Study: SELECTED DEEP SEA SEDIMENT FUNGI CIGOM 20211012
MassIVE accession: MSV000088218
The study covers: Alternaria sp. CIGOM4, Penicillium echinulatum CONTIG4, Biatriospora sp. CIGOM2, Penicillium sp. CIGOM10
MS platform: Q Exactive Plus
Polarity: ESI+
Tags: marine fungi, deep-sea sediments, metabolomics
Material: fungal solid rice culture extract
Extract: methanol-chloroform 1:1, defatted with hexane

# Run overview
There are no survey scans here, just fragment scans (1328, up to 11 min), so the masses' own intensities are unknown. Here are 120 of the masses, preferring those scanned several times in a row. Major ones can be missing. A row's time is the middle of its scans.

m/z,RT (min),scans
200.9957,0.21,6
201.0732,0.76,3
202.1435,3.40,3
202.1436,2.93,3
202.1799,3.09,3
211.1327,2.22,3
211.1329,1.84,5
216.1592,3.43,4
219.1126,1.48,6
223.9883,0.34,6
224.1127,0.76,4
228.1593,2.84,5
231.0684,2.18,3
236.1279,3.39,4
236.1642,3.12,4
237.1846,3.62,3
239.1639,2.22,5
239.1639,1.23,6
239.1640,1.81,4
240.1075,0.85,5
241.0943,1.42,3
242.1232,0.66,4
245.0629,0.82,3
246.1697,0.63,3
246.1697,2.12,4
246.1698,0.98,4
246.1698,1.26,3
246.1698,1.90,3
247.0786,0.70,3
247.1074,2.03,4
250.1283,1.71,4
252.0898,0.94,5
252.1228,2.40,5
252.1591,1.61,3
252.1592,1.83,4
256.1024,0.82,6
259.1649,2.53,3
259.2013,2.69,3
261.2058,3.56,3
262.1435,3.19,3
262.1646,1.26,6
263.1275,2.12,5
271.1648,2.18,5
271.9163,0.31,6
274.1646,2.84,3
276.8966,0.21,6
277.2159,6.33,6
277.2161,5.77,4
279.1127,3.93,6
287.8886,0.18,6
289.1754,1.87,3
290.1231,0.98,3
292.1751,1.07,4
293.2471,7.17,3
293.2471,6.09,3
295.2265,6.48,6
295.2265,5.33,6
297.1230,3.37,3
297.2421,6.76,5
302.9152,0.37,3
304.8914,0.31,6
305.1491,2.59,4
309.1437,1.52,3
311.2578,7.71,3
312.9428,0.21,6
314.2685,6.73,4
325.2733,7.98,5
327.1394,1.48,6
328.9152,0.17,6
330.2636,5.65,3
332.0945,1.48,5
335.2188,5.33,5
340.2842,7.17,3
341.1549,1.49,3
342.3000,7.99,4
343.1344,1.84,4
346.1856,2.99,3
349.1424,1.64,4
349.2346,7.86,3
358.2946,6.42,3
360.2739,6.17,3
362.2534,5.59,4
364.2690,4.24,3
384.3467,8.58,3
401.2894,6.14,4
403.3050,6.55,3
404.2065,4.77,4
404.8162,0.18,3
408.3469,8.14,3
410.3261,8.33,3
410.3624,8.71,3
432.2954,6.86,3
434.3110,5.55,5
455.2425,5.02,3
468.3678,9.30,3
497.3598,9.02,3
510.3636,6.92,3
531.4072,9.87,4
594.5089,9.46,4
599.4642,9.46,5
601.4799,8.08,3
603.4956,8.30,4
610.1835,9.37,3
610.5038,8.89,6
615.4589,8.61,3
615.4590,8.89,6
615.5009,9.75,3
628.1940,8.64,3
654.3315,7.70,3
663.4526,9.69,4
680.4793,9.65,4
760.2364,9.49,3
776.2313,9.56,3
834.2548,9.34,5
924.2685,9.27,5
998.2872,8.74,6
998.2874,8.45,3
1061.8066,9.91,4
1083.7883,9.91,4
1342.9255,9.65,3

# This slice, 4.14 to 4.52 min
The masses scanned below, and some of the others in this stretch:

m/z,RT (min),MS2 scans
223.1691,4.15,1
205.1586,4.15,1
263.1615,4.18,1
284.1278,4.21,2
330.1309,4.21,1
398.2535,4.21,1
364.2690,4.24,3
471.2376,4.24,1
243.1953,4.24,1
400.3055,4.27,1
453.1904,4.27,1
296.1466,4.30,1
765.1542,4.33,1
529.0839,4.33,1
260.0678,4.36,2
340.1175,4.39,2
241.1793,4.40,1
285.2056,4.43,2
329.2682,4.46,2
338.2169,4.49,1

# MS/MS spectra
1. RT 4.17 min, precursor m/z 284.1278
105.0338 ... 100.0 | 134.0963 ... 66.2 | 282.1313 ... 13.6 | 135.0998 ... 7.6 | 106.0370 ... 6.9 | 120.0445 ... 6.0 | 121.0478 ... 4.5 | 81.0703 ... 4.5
C17H18NO3+; most likely C17H17NO3 as [M+H]+. No structure assigned. Confidence 0.98.
Peaks:
134.0963 C9H12N+
120.0445 C7H6NO+
105.0338 C7H5O+
81.0703 C6H9+

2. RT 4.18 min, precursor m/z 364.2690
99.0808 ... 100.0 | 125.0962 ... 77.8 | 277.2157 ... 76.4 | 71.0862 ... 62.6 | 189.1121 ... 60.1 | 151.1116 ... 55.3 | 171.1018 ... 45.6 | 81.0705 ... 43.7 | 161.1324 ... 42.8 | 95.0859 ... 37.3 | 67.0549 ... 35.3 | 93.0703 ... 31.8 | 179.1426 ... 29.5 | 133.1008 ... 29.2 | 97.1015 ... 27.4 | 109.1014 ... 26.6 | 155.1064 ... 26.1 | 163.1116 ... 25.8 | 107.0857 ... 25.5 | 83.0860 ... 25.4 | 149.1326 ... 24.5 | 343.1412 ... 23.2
C18H38NO6+; most likely C18H34O6 as [M+NH4]+. No structure assigned. Confidence 0.92. Class: Fatty Acyls.
Peaks:
189.1121 C9H17O4+
179.1426 C12H19O+
171.1018 C9H15O3+
163.1116 C11H15O+
161.1324 C12H17+
155.1064 C9H15O2+
151.1116 C10H15O+
149.1326 C11H17+
133.1008 C10H13+
125.0962 C8H13O+
109.1014 C8H13+
107.0857 C8H11+
99.0808 C6H11O+
97.1015 C7H13+
95.0859 C7H11+
93.0703 C7H9+
83.0860 C6H11+
81.0705 C6H9+
71.0862 C5H11+
67.0549 C5H7+

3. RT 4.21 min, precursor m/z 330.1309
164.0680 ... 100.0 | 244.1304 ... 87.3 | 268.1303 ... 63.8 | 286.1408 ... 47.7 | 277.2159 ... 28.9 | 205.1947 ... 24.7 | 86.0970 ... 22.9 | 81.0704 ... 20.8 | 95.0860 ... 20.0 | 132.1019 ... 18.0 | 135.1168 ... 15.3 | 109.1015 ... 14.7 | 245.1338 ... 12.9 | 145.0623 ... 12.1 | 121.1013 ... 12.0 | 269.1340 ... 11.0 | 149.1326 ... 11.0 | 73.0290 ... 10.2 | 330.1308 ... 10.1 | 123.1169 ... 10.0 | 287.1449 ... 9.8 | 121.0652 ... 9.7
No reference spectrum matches. Formula candidates: C16H21NNaO5+ 0.08. Neutral losses: CO2 to 286.1408, C3H2O3 to 244.1304. Small ions: 149.1326 C11H17+, 132.1019 C6H14NO2+, 123.1169 C9H15+, 121.0652 C8H9O+, 109.1015 C8H13+, 95.0860 C7H11+, 86.0970 C5H12N+, 81.0704 C6H9+, 73.0290 C3H5O2+. Commonly read as 86.0970 (leucine or isoleucine immonium), though other structures fit.

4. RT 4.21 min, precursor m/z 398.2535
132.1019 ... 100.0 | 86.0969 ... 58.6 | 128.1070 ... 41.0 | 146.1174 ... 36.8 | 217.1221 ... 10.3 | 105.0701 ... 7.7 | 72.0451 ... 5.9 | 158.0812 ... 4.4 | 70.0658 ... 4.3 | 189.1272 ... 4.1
C21H36NO6+; most likely C21H35NO6 as [M+H]+. No structure assigned. Confidence 0.78.
Peaks:
217.1221 C14H17O2+
189.1272 C13H17O+
158.0812 C7H12NO3+
146.1174 C7H16NO2+
132.1019 C6H14NO2+
128.1070 C7H14NO+
105.0701 C8H9+
86.0969 C5H12N+
72.0451 C3H6NO+
70.0658 C4H8N+

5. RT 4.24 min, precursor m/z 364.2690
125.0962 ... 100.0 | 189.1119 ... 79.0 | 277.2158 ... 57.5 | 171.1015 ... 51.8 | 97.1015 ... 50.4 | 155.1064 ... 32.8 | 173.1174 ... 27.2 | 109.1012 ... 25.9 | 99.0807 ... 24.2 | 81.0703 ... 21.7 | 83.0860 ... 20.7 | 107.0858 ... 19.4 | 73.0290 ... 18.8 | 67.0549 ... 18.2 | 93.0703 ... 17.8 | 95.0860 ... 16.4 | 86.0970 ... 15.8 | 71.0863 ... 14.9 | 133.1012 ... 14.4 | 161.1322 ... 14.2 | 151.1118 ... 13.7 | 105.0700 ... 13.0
C18H38NO6+; most likely C18H34O6 as [M+NH4]+. No structure assigned. Confidence 0.94.
Peaks:
189.1119 C9H17O4+
173.1174 C9H17O3+
171.1015 C9H15O3+
161.1322 C12H17+
155.1064 C9H15O2+
151.1118 C10H15O+
133.1012 C10H13+
125.0962 C8H13O+
109.1012 C8H13+
107.0858 C8H11+
105.0700 C8H9+
99.0807 C6H11O+
97.1015 C7H13+
95.0860 C7H11+
93.0703 C7H9+
83.0860 C6H11+
81.0703 C6H9+
73.0290 C3H5O2+
71.0863 C5H11+
67.0549 C5H7+

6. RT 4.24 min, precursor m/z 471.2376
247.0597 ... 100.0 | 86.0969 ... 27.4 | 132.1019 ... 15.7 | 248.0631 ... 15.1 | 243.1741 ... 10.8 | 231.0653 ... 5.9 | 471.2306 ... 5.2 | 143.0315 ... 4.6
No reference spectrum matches. Formula: undetermined. Small ions: 132.1019 C6H14NO2+, 86.0969 C5H12N+. Commonly read as 86.0969 (leucine or isoleucine immonium), though other structures fit.

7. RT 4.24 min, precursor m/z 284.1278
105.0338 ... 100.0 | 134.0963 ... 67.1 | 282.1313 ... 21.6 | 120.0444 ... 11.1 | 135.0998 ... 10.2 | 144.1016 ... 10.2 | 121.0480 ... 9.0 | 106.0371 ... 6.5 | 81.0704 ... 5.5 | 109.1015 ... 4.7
C17H18NO3+; most likely C17H17NO3 as [M+H]+. No structure assigned. Confidence 0.96.
Peaks:
134.0963 C9H12N+
120.0444 C7H6NO+
109.1015 C8H13+
105.0338 C7H5O+
81.0704 C6H9+

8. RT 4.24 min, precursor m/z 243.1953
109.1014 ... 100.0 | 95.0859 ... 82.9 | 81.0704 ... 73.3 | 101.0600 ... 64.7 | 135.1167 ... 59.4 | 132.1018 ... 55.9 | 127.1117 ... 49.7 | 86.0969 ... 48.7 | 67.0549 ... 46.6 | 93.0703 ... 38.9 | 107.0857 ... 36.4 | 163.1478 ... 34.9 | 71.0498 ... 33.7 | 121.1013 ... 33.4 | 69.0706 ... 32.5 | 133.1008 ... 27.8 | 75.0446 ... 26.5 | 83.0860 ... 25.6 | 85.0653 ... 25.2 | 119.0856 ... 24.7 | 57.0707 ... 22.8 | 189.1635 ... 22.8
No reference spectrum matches. Formula: undetermined. Neutral losses: 3 H2O to 189.1635. Small ions: 127.1117 C8H15O+, 109.1014 C8H13+, 101.0600 C5H9O2+, 95.0859 C7H11+, 85.0653 C5H9O+, 83.0860 C6H11+, 81.0704 C6H9+, 75.0446 C3H7O2+.

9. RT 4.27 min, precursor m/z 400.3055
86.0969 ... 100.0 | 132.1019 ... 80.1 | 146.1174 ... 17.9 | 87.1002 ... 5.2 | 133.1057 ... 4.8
C22H42NO5+; most likely C22H41NO5 as [M+H]+. No structure assigned. Confidence 0.91. Class: Carboxylic acids and derivatives.
Candidates for C22H41NO5 [M+H]+, with the chance of each:
CC(C)CC(NC(=O)CCCCCCCCCCCCCCC(=O)O)C(=O)O (in silico) 0.14
2-(octadecanoylamino)butanedioic acid, CCCCCCCCCCCCCCCCCC(=O)NC(CC(=O)O)C(=O)O 0.06
not listed 0.80
Peaks:
146.1174 C7H16NO2+
132.1019 C6H14NO2+
86.0969 C5H12N+

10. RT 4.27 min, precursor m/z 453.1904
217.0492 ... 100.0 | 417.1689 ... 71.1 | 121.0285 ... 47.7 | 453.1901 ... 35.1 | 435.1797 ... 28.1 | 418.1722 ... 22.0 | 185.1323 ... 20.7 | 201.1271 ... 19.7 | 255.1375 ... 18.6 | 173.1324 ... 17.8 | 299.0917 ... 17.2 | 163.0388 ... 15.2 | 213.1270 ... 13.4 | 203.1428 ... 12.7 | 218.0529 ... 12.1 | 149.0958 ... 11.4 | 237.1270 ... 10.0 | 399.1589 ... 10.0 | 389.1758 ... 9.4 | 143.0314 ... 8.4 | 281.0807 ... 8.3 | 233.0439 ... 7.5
C26H29O7+; most likely C26H28O7 as [M+H]+. No structure assigned. Confidence 0.96.
Peaks:
453.1901 C26H29O7+ precursor
435.1797 C26H27O6+
399.1589 C26H23O4+
389.1758 C25H25O4+
299.0917 C17H15O5+
281.0807 C17H13O4+
255.1375 C17H19O2+
237.1270 C17H17O+
233.0439 C12H9O5+
217.0492 C12H9O4+
213.1270 C15H17O+
203.1428 C14H19O+
201.1271 C14H17O+
185.1323 C14H17+
173.1324 C13H17+
163.0388 C9H7O3+
149.0958 C10H13O+
121.0285 C7H5O2+

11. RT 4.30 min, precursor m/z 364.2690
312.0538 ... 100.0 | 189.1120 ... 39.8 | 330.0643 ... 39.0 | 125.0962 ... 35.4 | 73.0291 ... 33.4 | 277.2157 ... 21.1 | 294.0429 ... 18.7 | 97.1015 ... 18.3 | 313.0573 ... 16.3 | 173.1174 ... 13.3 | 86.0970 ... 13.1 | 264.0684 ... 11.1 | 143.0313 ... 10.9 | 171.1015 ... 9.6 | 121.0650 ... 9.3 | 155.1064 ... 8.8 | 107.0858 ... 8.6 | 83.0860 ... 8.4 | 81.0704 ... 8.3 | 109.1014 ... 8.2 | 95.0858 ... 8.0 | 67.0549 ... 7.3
Tentative composition C18H38NO6+. Much of the strong signal is not assigned to this ion.

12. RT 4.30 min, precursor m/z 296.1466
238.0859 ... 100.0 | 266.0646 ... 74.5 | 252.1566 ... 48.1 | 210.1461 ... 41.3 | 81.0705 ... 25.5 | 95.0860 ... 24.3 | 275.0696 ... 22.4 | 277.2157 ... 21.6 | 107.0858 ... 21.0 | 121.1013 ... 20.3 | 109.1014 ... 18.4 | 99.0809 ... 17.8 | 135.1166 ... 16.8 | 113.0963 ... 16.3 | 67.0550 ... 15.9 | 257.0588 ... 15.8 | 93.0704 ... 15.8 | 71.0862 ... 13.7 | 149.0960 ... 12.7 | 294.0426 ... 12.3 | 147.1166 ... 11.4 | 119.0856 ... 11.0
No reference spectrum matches. Formula: undetermined. Neutral losses: CO2 to 252.1566, C3H2O3 to 210.1461. Small ions: 119.0856 C9H11+, 113.0963 C7H13O+, 109.1014 C8H13+, 107.0858 C8H11+, 99.0809 C6H11O+, 95.0860 C7H11+, 93.0704 C7H9+, 81.0705 C6H9+.

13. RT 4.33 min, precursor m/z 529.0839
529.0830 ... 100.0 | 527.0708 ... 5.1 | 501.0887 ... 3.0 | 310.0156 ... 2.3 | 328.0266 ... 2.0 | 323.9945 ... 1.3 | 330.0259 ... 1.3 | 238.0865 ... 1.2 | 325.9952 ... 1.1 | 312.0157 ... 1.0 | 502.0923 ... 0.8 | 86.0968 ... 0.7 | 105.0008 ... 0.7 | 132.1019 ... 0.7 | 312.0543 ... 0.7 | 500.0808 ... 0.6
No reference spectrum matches. Formula: undetermined. Small ions: 132.1019 C6H14NO2+, 86.0968 C5H12N+.

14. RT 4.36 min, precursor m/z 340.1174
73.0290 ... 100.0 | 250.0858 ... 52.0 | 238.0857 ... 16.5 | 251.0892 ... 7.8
Tentative composition C19H18NO5+. Confidence 0.73.
Peaks:
250.0858 C16H12NO2+
238.0857 C15H12NO2+
73.0290 C3H5O2+

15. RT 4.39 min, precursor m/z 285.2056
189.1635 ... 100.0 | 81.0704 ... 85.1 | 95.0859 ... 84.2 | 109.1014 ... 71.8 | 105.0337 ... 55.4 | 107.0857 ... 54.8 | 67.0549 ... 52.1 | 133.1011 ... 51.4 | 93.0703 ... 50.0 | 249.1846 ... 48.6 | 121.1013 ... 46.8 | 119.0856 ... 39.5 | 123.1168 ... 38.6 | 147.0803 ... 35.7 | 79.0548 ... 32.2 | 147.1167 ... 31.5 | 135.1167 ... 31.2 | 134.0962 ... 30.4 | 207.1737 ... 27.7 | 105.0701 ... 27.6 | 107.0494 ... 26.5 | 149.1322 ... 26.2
C16H29O4+; most likely C16H28O4 as [M+H]+. No structure assigned. Confidence 0.91.
Peaks:
249.1846 C16H25O2+
207.1737 C14H23O+
189.1635 C14H21+
149.1322 C11H17+
147.1167 C11H15+
147.0803 C10H11O+
133.1011 C10H13+
123.1168 C9H15+
119.0856 C9H11+
109.1014 C8H13+
107.0857 C8H11+
107.0494 C7H7O+
105.0701 C8H9+
105.0337 C7H5O+
95.0859 C7H11+
93.0703 C7H9+
81.0704 C6H9+
79.0548 C6H7+
67.0549 C5H7+

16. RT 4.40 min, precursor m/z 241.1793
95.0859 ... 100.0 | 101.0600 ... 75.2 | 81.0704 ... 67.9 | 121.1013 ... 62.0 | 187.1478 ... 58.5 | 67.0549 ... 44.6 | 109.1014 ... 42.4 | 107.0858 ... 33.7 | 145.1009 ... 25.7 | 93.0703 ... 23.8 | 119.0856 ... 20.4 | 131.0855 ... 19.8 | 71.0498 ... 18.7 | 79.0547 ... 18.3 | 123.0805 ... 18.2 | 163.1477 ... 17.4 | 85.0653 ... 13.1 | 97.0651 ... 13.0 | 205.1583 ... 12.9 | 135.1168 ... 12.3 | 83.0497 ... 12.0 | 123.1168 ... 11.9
The ion is C14H25O3+. Confidence 0.99.
Peaks:
205.1583 C14H21O+
187.1478 C14H19+
163.1477 C12H19+
145.1009 C11H13+
131.0855 C10H11+
123.1168 C9H15+
123.0805 C8H11O+
119.0856 C9H11+
109.1014 C8H13+
107.0858 C8H11+
101.0600 C5H9O2+
97.0651 C6H9O+
95.0859 C7H11+
93.0703 C7H9+
85.0653 C5H9O+
83.0497 C5H7O+
81.0704 C6H9+
79.0547 C6H7+
71.0498 C4H7O+
67.0549 C5H7+

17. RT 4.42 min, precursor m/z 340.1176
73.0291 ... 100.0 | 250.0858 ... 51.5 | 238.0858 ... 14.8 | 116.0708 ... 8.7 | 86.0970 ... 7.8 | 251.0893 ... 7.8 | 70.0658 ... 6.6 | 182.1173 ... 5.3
Tentative composition C19H18NO5+. Confidence 0.73.
Peaks:
250.0858 C16H12NO2+
238.0858 C15H12NO2+
116.0708 C5H10NO2+
73.0291 C3H5O2+
70.0658 C4H8N+

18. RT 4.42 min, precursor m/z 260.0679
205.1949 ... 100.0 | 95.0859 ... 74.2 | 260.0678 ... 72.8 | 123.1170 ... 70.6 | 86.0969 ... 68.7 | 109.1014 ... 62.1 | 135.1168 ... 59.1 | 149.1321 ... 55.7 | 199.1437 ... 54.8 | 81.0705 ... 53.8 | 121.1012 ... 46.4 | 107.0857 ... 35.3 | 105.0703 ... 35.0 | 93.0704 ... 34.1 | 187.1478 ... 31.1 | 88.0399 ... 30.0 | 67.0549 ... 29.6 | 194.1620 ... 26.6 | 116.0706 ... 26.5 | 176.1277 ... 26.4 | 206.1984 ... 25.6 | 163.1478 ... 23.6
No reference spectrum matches. Formula: undetermined. Small ions: 123.1170 C9H15+, 116.0706 C5H10NO2+, 109.1014 C8H13+, 107.0857 C8H11+, 105.0703 C8H9+, 95.0859 C7H11+, 93.0704 C7H9+, 86.0969 C5H12N+. Commonly read as 86.0969 (leucine or isoleucine immonium), though other structures fit.

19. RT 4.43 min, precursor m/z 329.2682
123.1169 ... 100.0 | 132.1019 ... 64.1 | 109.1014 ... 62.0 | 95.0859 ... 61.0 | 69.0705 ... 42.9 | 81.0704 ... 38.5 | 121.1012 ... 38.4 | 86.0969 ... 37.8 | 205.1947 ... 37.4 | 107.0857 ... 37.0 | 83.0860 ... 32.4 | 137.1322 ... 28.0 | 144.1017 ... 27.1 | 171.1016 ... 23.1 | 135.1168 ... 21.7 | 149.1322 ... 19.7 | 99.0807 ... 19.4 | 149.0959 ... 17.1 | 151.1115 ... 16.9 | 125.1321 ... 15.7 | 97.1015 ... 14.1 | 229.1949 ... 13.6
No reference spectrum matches. Formula: undetermined. Small ions: 171.1016 C9H15O3+, 123.1169 C9H15+, 109.1014 C8H13+, 107.0857 C8H11+, 99.0807 C6H11O+, 97.1015 C7H13+, 95.0859 C7H11+, 86.0969 C5H12N+, 83.0860 C6H11+, 81.0704 C6H9+. Commonly read as 86.0969 (leucine or isoleucine immonium), though other structures fit.

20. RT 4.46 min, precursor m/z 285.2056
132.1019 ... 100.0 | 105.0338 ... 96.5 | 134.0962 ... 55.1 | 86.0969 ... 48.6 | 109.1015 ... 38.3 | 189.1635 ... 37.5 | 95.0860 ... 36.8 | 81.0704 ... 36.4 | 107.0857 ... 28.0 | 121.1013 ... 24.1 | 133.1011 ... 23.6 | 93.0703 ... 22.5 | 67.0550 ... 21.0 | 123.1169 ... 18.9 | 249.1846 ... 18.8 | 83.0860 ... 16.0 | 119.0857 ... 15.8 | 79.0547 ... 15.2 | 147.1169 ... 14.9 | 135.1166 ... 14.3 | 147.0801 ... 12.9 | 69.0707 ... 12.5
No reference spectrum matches. Formula: undetermined. Neutral losses: 2 H2O to 249.1846. Small ions: 134.0962 C9H12N+, 123.1169 C9H15+, 109.1015 C8H13+, 107.0857 C8H11+, 95.0860 C7H11+, 93.0703 C7H9+, 86.0969 C5H12N+, 83.0860 C6H11+, 81.0704 C6H9+, 79.0547 C6H7+. Commonly read as 86.0969 (leucine or isoleucine immonium), though other structures fit.

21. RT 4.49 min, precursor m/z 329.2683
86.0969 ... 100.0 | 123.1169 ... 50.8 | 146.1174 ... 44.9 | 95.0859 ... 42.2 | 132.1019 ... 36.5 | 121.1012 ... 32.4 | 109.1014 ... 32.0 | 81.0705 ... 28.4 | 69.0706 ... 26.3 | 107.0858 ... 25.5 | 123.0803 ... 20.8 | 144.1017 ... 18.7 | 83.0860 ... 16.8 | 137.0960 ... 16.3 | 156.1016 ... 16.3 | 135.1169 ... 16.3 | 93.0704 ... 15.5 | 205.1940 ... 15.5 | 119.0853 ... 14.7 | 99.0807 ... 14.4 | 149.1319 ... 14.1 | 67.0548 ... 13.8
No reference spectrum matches. Formula: undetermined. Small ions: 123.1169 C9H15+, 123.0803 C8H11O+, 119.0853 C9H11+, 109.1014 C8H13+, 107.0858 C8H11+, 99.0807 C6H11O+, 95.0859 C7H11+, 93.0704 C7H9+, 86.0969 C5H12N+, 83.0860 C6H11+, 67.0548 C5H7+. Commonly read as 86.0969 (leucine or isoleucine immonium), though other structures fit.

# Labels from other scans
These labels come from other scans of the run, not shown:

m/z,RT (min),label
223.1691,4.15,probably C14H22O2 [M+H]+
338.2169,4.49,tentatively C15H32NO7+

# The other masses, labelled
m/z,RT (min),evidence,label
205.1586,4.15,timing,probably [M+H-H2O]+ of the molecule that gives 223.1691 (C14H22O2)
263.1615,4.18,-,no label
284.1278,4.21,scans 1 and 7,probably C17H17NO3 [M+H]+
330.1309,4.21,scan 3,no label
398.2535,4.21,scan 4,probably C21H35NO6 [M+H]+
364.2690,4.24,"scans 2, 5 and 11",probably C18H34O6 [M+NH4]+
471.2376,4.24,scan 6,no label
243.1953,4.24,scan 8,no label
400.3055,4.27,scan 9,probably C22H41NO5 [M+H]+
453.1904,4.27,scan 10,probably C26H28O7 [M+H]+
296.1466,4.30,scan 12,no label
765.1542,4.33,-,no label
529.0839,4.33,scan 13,no label
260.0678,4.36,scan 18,no label
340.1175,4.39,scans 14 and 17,tentatively C19H18NO5+
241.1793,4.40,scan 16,C14H25O3+
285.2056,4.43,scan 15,probably C16H28O4 [M+H]+
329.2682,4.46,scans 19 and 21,no label

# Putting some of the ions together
- At 4.15 min, 2 masses probably come from one molecule, C14H22O2: 223.1691 [M+H]+ and 205.1586 [M+H-H2O]+.